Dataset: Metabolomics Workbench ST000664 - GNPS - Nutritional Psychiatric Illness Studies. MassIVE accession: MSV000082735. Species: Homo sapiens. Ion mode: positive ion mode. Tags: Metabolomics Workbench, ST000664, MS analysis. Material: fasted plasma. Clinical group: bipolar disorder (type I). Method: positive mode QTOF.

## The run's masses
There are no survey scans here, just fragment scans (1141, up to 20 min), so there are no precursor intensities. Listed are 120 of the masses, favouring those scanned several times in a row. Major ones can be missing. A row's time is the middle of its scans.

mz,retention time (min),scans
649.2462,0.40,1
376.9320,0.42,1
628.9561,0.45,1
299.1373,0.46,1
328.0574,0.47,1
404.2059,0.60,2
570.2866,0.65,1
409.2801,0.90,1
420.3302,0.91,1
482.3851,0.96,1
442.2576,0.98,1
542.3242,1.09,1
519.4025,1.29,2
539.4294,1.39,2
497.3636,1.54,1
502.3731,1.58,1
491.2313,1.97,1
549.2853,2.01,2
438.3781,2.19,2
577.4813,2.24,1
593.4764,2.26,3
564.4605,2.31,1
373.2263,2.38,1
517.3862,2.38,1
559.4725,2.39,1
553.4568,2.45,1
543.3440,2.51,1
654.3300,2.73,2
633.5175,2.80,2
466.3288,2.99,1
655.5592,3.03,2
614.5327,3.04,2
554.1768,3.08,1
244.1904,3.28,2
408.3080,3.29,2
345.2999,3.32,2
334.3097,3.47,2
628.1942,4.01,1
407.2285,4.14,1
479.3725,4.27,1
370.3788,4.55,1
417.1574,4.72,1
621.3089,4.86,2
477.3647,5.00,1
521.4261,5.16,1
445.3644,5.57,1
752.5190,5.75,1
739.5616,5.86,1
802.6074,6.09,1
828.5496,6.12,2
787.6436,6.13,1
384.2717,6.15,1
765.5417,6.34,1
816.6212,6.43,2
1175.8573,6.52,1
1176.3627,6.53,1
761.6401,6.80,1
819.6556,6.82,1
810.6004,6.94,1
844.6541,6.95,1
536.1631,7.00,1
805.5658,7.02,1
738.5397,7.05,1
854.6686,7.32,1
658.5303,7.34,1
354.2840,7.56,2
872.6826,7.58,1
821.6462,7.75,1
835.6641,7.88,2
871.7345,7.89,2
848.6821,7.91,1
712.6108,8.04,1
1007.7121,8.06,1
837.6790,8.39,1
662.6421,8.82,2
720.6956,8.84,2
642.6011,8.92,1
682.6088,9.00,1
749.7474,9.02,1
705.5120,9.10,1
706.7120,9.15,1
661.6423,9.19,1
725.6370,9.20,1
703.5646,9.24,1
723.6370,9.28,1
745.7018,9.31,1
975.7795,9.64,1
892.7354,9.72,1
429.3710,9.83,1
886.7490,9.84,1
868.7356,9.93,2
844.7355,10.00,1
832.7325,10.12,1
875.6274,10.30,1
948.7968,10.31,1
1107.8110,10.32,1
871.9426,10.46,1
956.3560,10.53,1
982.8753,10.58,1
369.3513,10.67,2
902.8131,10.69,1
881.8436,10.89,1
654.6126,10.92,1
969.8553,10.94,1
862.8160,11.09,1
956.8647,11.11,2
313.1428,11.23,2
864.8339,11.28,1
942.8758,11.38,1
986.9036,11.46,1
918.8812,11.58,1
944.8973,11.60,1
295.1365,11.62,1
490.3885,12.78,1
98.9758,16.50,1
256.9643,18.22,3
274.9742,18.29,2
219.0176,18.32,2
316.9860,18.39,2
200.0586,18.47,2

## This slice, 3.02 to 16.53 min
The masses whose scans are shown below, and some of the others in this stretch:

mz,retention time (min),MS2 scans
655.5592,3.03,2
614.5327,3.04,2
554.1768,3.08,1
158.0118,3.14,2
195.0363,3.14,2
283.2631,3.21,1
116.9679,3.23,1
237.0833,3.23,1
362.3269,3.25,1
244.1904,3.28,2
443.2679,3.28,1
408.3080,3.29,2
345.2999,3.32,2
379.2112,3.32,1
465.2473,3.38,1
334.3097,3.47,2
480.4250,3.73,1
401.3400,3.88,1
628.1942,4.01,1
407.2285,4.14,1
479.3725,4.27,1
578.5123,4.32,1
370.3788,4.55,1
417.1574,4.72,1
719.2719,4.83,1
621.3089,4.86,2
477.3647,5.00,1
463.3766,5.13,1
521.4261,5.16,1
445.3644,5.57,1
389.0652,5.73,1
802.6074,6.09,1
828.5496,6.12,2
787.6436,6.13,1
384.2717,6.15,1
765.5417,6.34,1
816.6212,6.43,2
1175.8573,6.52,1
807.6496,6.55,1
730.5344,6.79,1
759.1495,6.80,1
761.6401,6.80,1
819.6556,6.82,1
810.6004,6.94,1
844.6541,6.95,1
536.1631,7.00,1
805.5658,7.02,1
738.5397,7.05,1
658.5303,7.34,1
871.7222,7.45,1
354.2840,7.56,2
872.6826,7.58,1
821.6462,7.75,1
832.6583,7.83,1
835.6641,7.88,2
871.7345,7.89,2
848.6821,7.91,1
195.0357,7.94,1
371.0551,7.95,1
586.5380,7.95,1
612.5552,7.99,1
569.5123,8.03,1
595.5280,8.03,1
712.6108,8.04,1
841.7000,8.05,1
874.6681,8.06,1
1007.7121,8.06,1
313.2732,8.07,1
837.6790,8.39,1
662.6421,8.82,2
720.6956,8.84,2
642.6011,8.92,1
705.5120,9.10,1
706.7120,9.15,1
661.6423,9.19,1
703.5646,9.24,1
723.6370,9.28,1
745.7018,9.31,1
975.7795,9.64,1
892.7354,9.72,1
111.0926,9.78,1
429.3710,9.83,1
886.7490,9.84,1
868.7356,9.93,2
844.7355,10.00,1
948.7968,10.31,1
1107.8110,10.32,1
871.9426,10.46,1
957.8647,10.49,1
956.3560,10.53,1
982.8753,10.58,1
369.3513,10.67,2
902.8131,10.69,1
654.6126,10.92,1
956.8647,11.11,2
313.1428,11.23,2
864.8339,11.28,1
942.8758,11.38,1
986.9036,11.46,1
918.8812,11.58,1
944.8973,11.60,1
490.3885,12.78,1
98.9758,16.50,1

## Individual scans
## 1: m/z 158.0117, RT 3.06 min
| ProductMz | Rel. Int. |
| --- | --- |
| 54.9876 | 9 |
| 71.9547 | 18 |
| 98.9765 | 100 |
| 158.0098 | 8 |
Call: Likely inorganic or metal-containing ion. (p = 0.80)

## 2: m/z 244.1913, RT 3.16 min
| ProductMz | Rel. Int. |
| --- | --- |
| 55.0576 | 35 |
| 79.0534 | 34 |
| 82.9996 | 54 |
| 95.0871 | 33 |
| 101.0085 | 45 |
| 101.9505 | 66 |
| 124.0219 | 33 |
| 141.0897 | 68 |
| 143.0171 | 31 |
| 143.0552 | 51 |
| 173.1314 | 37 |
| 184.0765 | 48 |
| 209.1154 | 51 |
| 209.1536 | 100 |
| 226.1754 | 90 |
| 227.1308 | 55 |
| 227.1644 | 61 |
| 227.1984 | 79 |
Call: By mass alone: 95.0871 C7H11+.

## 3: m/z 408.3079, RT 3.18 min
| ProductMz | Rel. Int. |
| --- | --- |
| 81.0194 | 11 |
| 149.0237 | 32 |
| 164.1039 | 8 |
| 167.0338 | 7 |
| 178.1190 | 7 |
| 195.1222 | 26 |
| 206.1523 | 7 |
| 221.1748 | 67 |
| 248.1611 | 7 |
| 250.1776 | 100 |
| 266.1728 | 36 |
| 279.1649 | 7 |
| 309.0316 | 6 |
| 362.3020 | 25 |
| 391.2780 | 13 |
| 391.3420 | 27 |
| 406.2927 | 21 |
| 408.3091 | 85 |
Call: Composition C24H42NO4+; not identified further. This scan alone may not settle the call.

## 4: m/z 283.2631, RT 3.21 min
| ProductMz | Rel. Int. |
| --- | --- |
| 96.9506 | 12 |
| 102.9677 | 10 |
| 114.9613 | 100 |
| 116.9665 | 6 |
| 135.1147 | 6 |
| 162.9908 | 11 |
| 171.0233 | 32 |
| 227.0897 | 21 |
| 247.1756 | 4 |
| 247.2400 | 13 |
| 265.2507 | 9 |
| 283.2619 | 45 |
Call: Composition C18H35O2+; not identified further. Much of the strong signal is not assigned to this ion.

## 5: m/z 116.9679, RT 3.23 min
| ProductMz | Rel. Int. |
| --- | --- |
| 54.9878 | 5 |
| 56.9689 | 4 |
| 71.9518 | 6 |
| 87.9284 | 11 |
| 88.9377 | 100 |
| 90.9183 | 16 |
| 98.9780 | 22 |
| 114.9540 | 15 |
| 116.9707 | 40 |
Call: Likely inorganic or metal-containing ion. (p = 0.80)

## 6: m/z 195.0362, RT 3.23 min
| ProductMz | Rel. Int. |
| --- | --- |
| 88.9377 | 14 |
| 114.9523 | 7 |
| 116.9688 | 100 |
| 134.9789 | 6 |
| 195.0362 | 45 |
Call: Likely inorganic or metal-containing ion. (p = 0.80)

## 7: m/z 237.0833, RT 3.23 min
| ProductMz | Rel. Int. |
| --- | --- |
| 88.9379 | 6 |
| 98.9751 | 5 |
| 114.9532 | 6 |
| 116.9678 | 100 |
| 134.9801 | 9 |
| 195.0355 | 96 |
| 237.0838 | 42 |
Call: Likely inorganic or metal-containing ion. (p = 0.93)

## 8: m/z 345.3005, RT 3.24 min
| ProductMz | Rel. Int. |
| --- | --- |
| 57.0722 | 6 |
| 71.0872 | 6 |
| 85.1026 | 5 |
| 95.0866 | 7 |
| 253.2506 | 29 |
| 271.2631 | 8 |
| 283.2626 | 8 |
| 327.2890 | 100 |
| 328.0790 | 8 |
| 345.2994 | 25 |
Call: Tentatively the lipid MG 17:0 (C20H40O4, [M+H]+). (p = 0.62).
Fragment ions: 345.2994: C20H41O4+ (precursor) | 327.2890: C20H39O3+ (H2O lost) | 283.2626: C18H35O2+ (C2H6O2 lost) | 271.2631: C17H35O2+ (C3H6O2 lost) | 95.0866: C7H11+ | 85.1026: C6H13+

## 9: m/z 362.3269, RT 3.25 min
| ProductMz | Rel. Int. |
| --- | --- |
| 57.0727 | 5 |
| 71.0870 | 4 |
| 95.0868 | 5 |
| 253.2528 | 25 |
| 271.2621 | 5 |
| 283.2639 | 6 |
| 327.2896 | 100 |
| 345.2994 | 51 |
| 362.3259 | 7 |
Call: Appears at about the same time as scan 8, and the two masses fit one molecule, C20H40O4, as [M+H]+ there and [M+NH4]+ here. Likely the lipid MG 17:0 (C20H40O4, [M+NH4]+). (p = 0.83).
Fragment ions: 362.3259: C20H44NO4+ (precursor) | 345.2994: C20H41O4+ (NH3 lost) | 327.2896: C20H39O3+ (H2O + NH3 lost) | 283.2639: C18H35O2+ | 271.2621: C17H35O2+ (C3H9NO2 lost) | 253.2528: C17H33O+ | 95.0868: C7H11+ | 71.0870: C5H11+

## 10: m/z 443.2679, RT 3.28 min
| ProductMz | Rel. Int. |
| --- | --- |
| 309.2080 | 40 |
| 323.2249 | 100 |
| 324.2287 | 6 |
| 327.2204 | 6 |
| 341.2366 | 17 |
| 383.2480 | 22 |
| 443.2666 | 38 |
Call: Ranked ion formulas (unconfirmed): C21H39N4O4S+, score 0.14. Mass differences fit C2H4O2 to 383.2480.

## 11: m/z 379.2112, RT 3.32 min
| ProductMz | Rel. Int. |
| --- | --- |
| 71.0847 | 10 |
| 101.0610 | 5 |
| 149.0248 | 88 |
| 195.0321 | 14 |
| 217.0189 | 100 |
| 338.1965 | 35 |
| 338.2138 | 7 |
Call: Ion formula probably C21H31O6+. This scan alone may not settle the call.

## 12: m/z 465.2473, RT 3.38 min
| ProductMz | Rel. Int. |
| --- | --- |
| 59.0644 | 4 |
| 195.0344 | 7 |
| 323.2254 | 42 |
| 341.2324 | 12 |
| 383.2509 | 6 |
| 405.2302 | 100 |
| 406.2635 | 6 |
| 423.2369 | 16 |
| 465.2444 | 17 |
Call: Mass differences fit C2H2O to 423.2369, C2H4O2 to 405.2302.

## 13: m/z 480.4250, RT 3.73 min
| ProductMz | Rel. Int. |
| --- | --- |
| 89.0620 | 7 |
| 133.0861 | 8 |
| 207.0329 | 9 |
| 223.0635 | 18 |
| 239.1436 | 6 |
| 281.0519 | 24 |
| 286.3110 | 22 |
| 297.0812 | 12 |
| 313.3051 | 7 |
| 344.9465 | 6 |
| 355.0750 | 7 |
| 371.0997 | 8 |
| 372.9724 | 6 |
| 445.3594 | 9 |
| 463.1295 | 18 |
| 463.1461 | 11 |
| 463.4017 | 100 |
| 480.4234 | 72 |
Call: Composition C26H58NO6+; not identified further. (p = 0.99). Likely class: Organooxygen compounds.
Fragment ions: 480.4234: C26H58NO6+ (precursor) | 463.4017: C26H55O6+ (NH3 lost) | 286.3110: C18H40NO+

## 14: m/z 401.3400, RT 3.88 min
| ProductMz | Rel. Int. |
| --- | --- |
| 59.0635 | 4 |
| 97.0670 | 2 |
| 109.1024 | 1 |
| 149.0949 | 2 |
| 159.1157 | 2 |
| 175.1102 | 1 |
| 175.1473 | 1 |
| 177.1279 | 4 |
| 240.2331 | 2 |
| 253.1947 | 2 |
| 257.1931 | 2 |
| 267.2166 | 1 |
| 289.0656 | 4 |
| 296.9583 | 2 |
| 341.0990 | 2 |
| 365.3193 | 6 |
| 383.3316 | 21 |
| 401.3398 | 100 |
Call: Composition C27H45O2+; not identified further. (p = 1.00). Likely class: Steroids and steroid derivatives.
Structure candidates for C27H44O2 [M+H]+, most likely first: 14% alfacalcidol, C=C1C(=CC=C2CCCC3(C)C2CCC3C(C)CCCC(C)C)CC(O)CC1O | 6% 7-alpha-hydroxy-4-cholesten-3-one, CC(C)CCCC(C)C1CCC2C3C(O)CC4=CC(=O)CCC4(C)C3CCC12C | 6% cholesta-5,7-dien-3beta,25-diol, CC(CCCC(C)(C)O)C1CCC2C3=CC=C4CC(O)CCC4(C)C3CCC21C | 3% 7-Dehydrocholesterol 5,6-oxide, CC(C)CCCC(C)C1CCC2C3=CC4OC45CC(O)CCC5(C)C3CCC21C | 71% not listed
Fragment ions: 401.3398: C27H45O2+ (precursor) | 383.3316: C27H43O+ (H2O lost) | 365.3193: C27H41+ (2 H2O lost) | 177.1279: C12H17O+ | 175.1473: C13H19+ | 109.1024: C8H13+

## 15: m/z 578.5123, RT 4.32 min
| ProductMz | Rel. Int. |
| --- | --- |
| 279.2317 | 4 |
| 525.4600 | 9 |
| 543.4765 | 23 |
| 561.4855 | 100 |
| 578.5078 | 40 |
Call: Likely formula C36H64O4 ([M+NH4]+, ion C36H68NO4+). (p = 0.87). Likely class: Fatty Acyls.
Fragment ions: 561.4855: C36H65O4+ (NH3 lost) | 543.4765: C36H63O3+ (H2O + NH3 lost) | 279.2317: C18H31O2+

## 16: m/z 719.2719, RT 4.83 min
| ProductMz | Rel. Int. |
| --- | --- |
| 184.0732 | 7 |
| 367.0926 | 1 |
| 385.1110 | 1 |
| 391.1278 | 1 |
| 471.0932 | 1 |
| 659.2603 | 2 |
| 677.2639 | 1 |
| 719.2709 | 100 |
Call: Ranked ion formulas (unconfirmed): C30H48NaO18+, score 0.44. Mass differences fit C2H2O to 677.2639.

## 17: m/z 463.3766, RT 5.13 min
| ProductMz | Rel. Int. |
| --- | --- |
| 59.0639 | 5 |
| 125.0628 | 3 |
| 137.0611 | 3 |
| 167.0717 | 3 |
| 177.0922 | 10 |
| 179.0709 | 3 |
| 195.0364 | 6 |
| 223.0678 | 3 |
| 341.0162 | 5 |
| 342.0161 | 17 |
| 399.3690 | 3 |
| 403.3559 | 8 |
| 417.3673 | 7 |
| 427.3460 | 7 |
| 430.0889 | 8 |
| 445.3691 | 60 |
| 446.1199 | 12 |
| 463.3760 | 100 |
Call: Composition C27H52NaO4+; not identified further. This ion alone may not settle the call. (p = 0.96).
Fragment ions: 463.3760: C27H52NaO4+ (precursor) | 445.3691: C27H50NaO3+ (H2O lost) | 403.3559: C25H48NaO2+ (C2H4O2 lost) | 137.0611: C8H9O2+

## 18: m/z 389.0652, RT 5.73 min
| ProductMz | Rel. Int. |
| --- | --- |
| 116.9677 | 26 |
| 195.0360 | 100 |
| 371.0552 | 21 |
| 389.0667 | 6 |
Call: Possibly a dimer of the ion at 195.0360. Ranked ion formulas (unconfirmed): C13H18N4O6PS+, score 0.11. Mass differences fit H2O to 371.0552.

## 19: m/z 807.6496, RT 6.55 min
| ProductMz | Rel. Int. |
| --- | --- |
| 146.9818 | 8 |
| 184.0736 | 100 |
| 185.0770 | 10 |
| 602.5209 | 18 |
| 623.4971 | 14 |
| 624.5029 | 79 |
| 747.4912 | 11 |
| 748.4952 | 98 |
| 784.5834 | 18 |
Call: Tentatively the lipid PC 36:0 (C44H88NO8P, [M+NH4]+). (p = 0.58).
Fragment ions: 624.5029: C33H71NO7P+ | 184.0736: C5H15NO4P+

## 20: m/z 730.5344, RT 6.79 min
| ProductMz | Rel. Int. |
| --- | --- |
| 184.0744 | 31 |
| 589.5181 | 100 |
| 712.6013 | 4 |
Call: Composition C40H77NO8P+; not identified further. (p = 0.98). Likely class: Glycerophospholipids.
Fragment ions: 589.5181: C38H69O4+ | 184.0744: C5H15NO4P+

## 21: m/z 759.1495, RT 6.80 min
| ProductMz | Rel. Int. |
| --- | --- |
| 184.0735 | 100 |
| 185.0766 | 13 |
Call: Ranked ion formulas (unconfirmed): C33H31N2O19+, score 0.15.

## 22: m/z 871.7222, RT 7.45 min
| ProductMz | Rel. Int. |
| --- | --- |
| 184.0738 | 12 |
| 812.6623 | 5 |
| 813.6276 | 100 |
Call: Ion formula probably C50H100N2O7P+. Much of the strong signal is not assigned to this ion.

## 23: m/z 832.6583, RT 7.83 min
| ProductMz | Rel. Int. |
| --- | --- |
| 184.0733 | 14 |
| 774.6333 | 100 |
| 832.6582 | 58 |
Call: Likely the lipid HexCer 42:2;O2 (C48H91NO8, [M+Na]+). This ion alone may not settle the call. (p = 0.74)

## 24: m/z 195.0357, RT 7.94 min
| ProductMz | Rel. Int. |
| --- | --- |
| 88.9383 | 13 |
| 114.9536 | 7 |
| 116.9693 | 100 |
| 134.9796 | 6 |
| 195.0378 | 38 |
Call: Likely inorganic or metal-containing ion. (p = 0.80)

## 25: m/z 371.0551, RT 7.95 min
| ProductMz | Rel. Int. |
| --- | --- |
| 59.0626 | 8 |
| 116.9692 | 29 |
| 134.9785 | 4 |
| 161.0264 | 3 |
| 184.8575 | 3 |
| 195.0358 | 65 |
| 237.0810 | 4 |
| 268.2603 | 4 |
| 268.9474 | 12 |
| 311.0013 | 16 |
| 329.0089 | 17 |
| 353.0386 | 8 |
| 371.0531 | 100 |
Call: Likely metal adduct ion. This scan alone may not settle the call. (p = 0.74)

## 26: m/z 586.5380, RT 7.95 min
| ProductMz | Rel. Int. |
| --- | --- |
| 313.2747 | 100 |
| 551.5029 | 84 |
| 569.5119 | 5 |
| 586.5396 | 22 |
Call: DG 16:0_16:0, C35H68O5, [M+NH4]+; diacylglycerol by its class-specific fragments.
Fragment ions: 586.5396: C35H72NO5+ (precursor) | 569.5119: C35H69O5+ (NH3 lost) | 551.5029: C35H67O4+ (H2O + NH3 lost) | 313.2747: C19H37O3+

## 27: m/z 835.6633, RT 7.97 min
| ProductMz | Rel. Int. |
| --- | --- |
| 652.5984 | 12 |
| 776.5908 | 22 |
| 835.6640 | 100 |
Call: Lipid SM 42:2;O2 (C47H93N2O6P, [M+Na]+); chains and positions are not fixed. (p = 0.95).
Fragment ions: 835.6640: C47H93N2NaO6P+ (precursor) | 776.5908: C44H84NNaO6P+ (C3H9N lost)

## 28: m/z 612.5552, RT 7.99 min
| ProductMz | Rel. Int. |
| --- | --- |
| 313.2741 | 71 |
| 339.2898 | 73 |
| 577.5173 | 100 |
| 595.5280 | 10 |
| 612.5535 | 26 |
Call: Fragments are those of a diacylglycerol. Mass fits DG 16:0_18:1, C37H70O5, as [M+NH4]+.
Fragment ions: 612.5535: C37H74NO5+ (precursor) | 595.5280: C37H71O5+ (NH3 lost) | 577.5173: C37H69O4+ (H2O + NH3 lost) | 339.2898: C21H39O3+ | 313.2741: C19H37O3+

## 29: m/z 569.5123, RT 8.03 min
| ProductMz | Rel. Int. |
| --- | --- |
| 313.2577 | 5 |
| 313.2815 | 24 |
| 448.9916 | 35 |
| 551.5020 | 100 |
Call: Comes out with scan 26, and the two masses fit one molecule, C35H68O5, as [M+NH4]+ there and [M+H]+ here. Without that clue: Likely inorganic or metal-containing ion. (p = 0.80)

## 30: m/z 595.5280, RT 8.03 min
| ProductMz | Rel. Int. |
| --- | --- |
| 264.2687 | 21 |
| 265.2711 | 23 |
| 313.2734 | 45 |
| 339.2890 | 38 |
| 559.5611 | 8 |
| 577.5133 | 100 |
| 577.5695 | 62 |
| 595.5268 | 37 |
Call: Appears at about the same time as scan 28, and together they fit one molecule, C37H70O5, as [M+NH4]+ there and [M+H]+ here. The ion is then C37H71O5+.

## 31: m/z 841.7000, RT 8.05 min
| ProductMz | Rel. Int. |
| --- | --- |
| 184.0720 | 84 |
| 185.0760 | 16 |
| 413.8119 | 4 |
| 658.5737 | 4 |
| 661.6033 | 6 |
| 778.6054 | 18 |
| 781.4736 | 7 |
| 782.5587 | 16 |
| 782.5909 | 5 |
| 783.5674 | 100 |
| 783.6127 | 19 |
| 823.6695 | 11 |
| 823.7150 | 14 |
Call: Ion formula probably C49H96N2O6P+. The selected precursor is its M+2 isotope peak.

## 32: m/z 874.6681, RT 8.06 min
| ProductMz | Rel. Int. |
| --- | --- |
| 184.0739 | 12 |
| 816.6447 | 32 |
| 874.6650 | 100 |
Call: Ion formula probably C52H93NO7P+. (p = 0.59).
Fragment ions: 874.6650: C52H93NO7P+ (precursor) | 184.0739: C5H15NO4P+

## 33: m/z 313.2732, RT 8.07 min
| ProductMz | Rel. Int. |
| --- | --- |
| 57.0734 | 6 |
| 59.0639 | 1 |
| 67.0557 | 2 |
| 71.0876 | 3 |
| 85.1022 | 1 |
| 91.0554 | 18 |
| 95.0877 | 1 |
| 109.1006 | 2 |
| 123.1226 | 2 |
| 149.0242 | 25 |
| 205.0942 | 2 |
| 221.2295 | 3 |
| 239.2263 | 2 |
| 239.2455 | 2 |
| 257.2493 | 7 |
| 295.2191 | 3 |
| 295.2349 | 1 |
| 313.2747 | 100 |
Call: Composition C19H37O3+; not identified further. This scan alone may not settle the call.

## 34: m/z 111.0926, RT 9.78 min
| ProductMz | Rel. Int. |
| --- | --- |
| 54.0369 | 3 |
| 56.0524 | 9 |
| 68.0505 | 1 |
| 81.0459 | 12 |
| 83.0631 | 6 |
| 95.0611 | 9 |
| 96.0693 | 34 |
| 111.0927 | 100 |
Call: Mass differences fit C2H4 to 83.0631. By mass alone: 95.0611 C5H7N2+, 81.0459 C4H5N2+.

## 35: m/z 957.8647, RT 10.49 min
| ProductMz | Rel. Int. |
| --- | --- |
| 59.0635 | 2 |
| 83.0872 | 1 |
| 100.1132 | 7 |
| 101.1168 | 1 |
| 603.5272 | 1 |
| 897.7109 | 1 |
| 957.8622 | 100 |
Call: Ion formula probably C61H114NO6+. The selected precursor is its M+1 isotope peak. (p = 0.69)

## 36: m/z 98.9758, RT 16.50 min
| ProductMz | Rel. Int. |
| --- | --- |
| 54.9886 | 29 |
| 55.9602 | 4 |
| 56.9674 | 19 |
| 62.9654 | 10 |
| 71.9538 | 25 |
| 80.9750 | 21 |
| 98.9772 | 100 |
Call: Likely inorganic or metal-containing ion. (p = 0.80)

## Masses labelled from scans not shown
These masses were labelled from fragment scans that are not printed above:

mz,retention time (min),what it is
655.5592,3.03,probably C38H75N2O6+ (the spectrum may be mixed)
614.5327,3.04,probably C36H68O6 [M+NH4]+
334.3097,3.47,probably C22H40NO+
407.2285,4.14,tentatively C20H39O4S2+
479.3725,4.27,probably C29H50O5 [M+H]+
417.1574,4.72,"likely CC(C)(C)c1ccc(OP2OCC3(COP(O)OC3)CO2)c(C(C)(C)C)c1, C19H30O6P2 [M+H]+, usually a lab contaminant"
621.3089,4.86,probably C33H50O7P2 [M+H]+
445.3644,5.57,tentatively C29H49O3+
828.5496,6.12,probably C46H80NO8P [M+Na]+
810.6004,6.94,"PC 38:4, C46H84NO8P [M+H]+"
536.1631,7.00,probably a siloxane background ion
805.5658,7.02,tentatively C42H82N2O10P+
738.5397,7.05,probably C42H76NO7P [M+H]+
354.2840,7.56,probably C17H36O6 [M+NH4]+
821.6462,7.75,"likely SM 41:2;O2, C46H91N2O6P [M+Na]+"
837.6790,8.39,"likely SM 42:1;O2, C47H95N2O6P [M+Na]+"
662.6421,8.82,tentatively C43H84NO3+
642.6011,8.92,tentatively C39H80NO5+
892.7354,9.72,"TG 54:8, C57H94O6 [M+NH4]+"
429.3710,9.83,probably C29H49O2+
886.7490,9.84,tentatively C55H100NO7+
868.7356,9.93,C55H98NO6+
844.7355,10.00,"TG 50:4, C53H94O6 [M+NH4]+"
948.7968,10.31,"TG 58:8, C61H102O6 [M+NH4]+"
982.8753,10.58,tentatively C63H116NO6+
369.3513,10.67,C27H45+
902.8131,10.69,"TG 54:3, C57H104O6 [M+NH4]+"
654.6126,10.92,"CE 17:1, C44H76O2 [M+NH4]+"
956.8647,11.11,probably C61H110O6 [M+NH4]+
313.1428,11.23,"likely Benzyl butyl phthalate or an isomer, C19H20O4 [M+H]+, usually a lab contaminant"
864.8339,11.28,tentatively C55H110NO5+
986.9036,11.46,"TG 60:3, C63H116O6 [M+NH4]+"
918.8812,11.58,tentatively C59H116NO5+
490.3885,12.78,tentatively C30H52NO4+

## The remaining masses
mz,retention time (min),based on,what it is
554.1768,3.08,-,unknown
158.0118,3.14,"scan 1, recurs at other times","probably an inorganic or metal-containing ion (perhaps background, or a peak's tail)"
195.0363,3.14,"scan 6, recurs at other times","probably an inorganic or metal-containing ion (perhaps background, or a peak's tail)"
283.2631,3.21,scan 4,probably C18H35O2+ (the spectrum may be mixed)
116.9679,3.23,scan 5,probably an inorganic or metal-containing ion
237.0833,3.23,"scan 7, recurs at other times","probably an inorganic or metal-containing ion (perhaps background, or a peak's tail)"
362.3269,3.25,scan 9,"likely MG 17:0, C20H40O4 [M+NH4]+"
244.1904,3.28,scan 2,unknown
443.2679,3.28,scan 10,unknown
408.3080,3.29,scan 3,probably C24H42NO4+
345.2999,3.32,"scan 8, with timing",probably [M+H]+ of the molecule that gives 362.3269 (likely MG 17:0)
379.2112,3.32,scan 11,tentatively C21H31O6+
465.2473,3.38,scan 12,unknown
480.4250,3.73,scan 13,C26H58NO6+
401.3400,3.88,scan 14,C27H45O2+
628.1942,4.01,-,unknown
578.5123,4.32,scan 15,probably C36H64O4 [M+NH4]+
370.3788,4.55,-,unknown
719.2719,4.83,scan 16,unknown
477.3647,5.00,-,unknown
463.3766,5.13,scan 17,probably C27H52NaO4+
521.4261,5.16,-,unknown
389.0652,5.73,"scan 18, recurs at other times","unknown (perhaps background, or a peak's tail)"
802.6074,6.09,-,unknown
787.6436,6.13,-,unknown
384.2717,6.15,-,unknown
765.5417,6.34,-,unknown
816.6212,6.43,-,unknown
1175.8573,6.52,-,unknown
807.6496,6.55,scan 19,"tentatively PC 36:0, C44H88NO8P [M+NH4]+"
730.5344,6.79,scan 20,C40H77NO8P+
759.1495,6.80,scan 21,unknown
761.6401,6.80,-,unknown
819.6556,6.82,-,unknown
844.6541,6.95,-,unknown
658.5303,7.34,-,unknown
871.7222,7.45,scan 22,tentatively C50H100N2O7P+ (the spectrum may be mixed)
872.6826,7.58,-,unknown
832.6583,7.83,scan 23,"likely HexCer 42:2;O2, C48H91NO8 [M+Na]+"
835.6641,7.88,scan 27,"SM 42:2;O2, C47H93N2O6P [M+Na]+"
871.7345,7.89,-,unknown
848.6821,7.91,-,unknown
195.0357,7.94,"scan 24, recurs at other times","probably an inorganic or metal-containing ion (perhaps background, or a peak's tail)"
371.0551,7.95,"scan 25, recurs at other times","probably a metal adduct ion (perhaps background, or a peak's tail)"
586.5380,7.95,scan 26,"DG 16:0_16:0, C35H68O5 [M+NH4]+"
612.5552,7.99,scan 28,"DG 16:0_18:1, C37H70O5 [M+NH4]+"
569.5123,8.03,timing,probably [M+H]+ of the molecule that gives 586.5380 (DG 16:0_16:0)
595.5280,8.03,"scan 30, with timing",probably [M+H]+ of the molecule that gives 612.5552 (DG 16:0_18:1)
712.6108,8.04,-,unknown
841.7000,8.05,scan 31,perhaps an isotope peak of C49H96N2O6P+
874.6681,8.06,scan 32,tentatively C52H93NO7P+
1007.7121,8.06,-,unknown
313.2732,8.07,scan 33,probably C19H37O3+
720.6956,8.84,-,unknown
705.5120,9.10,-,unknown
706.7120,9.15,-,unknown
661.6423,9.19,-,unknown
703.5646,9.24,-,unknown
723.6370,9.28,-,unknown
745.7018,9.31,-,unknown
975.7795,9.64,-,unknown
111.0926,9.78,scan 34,unknown
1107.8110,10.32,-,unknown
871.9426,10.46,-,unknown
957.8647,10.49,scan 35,perhaps an isotope peak of C61H114NO6+
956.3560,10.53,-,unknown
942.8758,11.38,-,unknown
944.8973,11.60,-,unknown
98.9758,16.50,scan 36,probably an inorganic or metal-containing ion

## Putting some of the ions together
- At 3.25 min, 2 masses probably come from one molecule, likely MG 17:0 (C20H40O4): 362.3269 [M+NH4]+ and 345.2999 [M+H]+.
- At 7.95 min, 2 masses probably come from one molecule, DG 16:0_16:0 (C35H68O5): 586.5380 [M+NH4]+ and 569.5123 [M+H]+.
- At 7.99 min, 2 masses probably come from one molecule, DG 16:0_18:1 (C37H70O5): 612.5552 [M+NH4]+ and 595.5280 [M+H]+.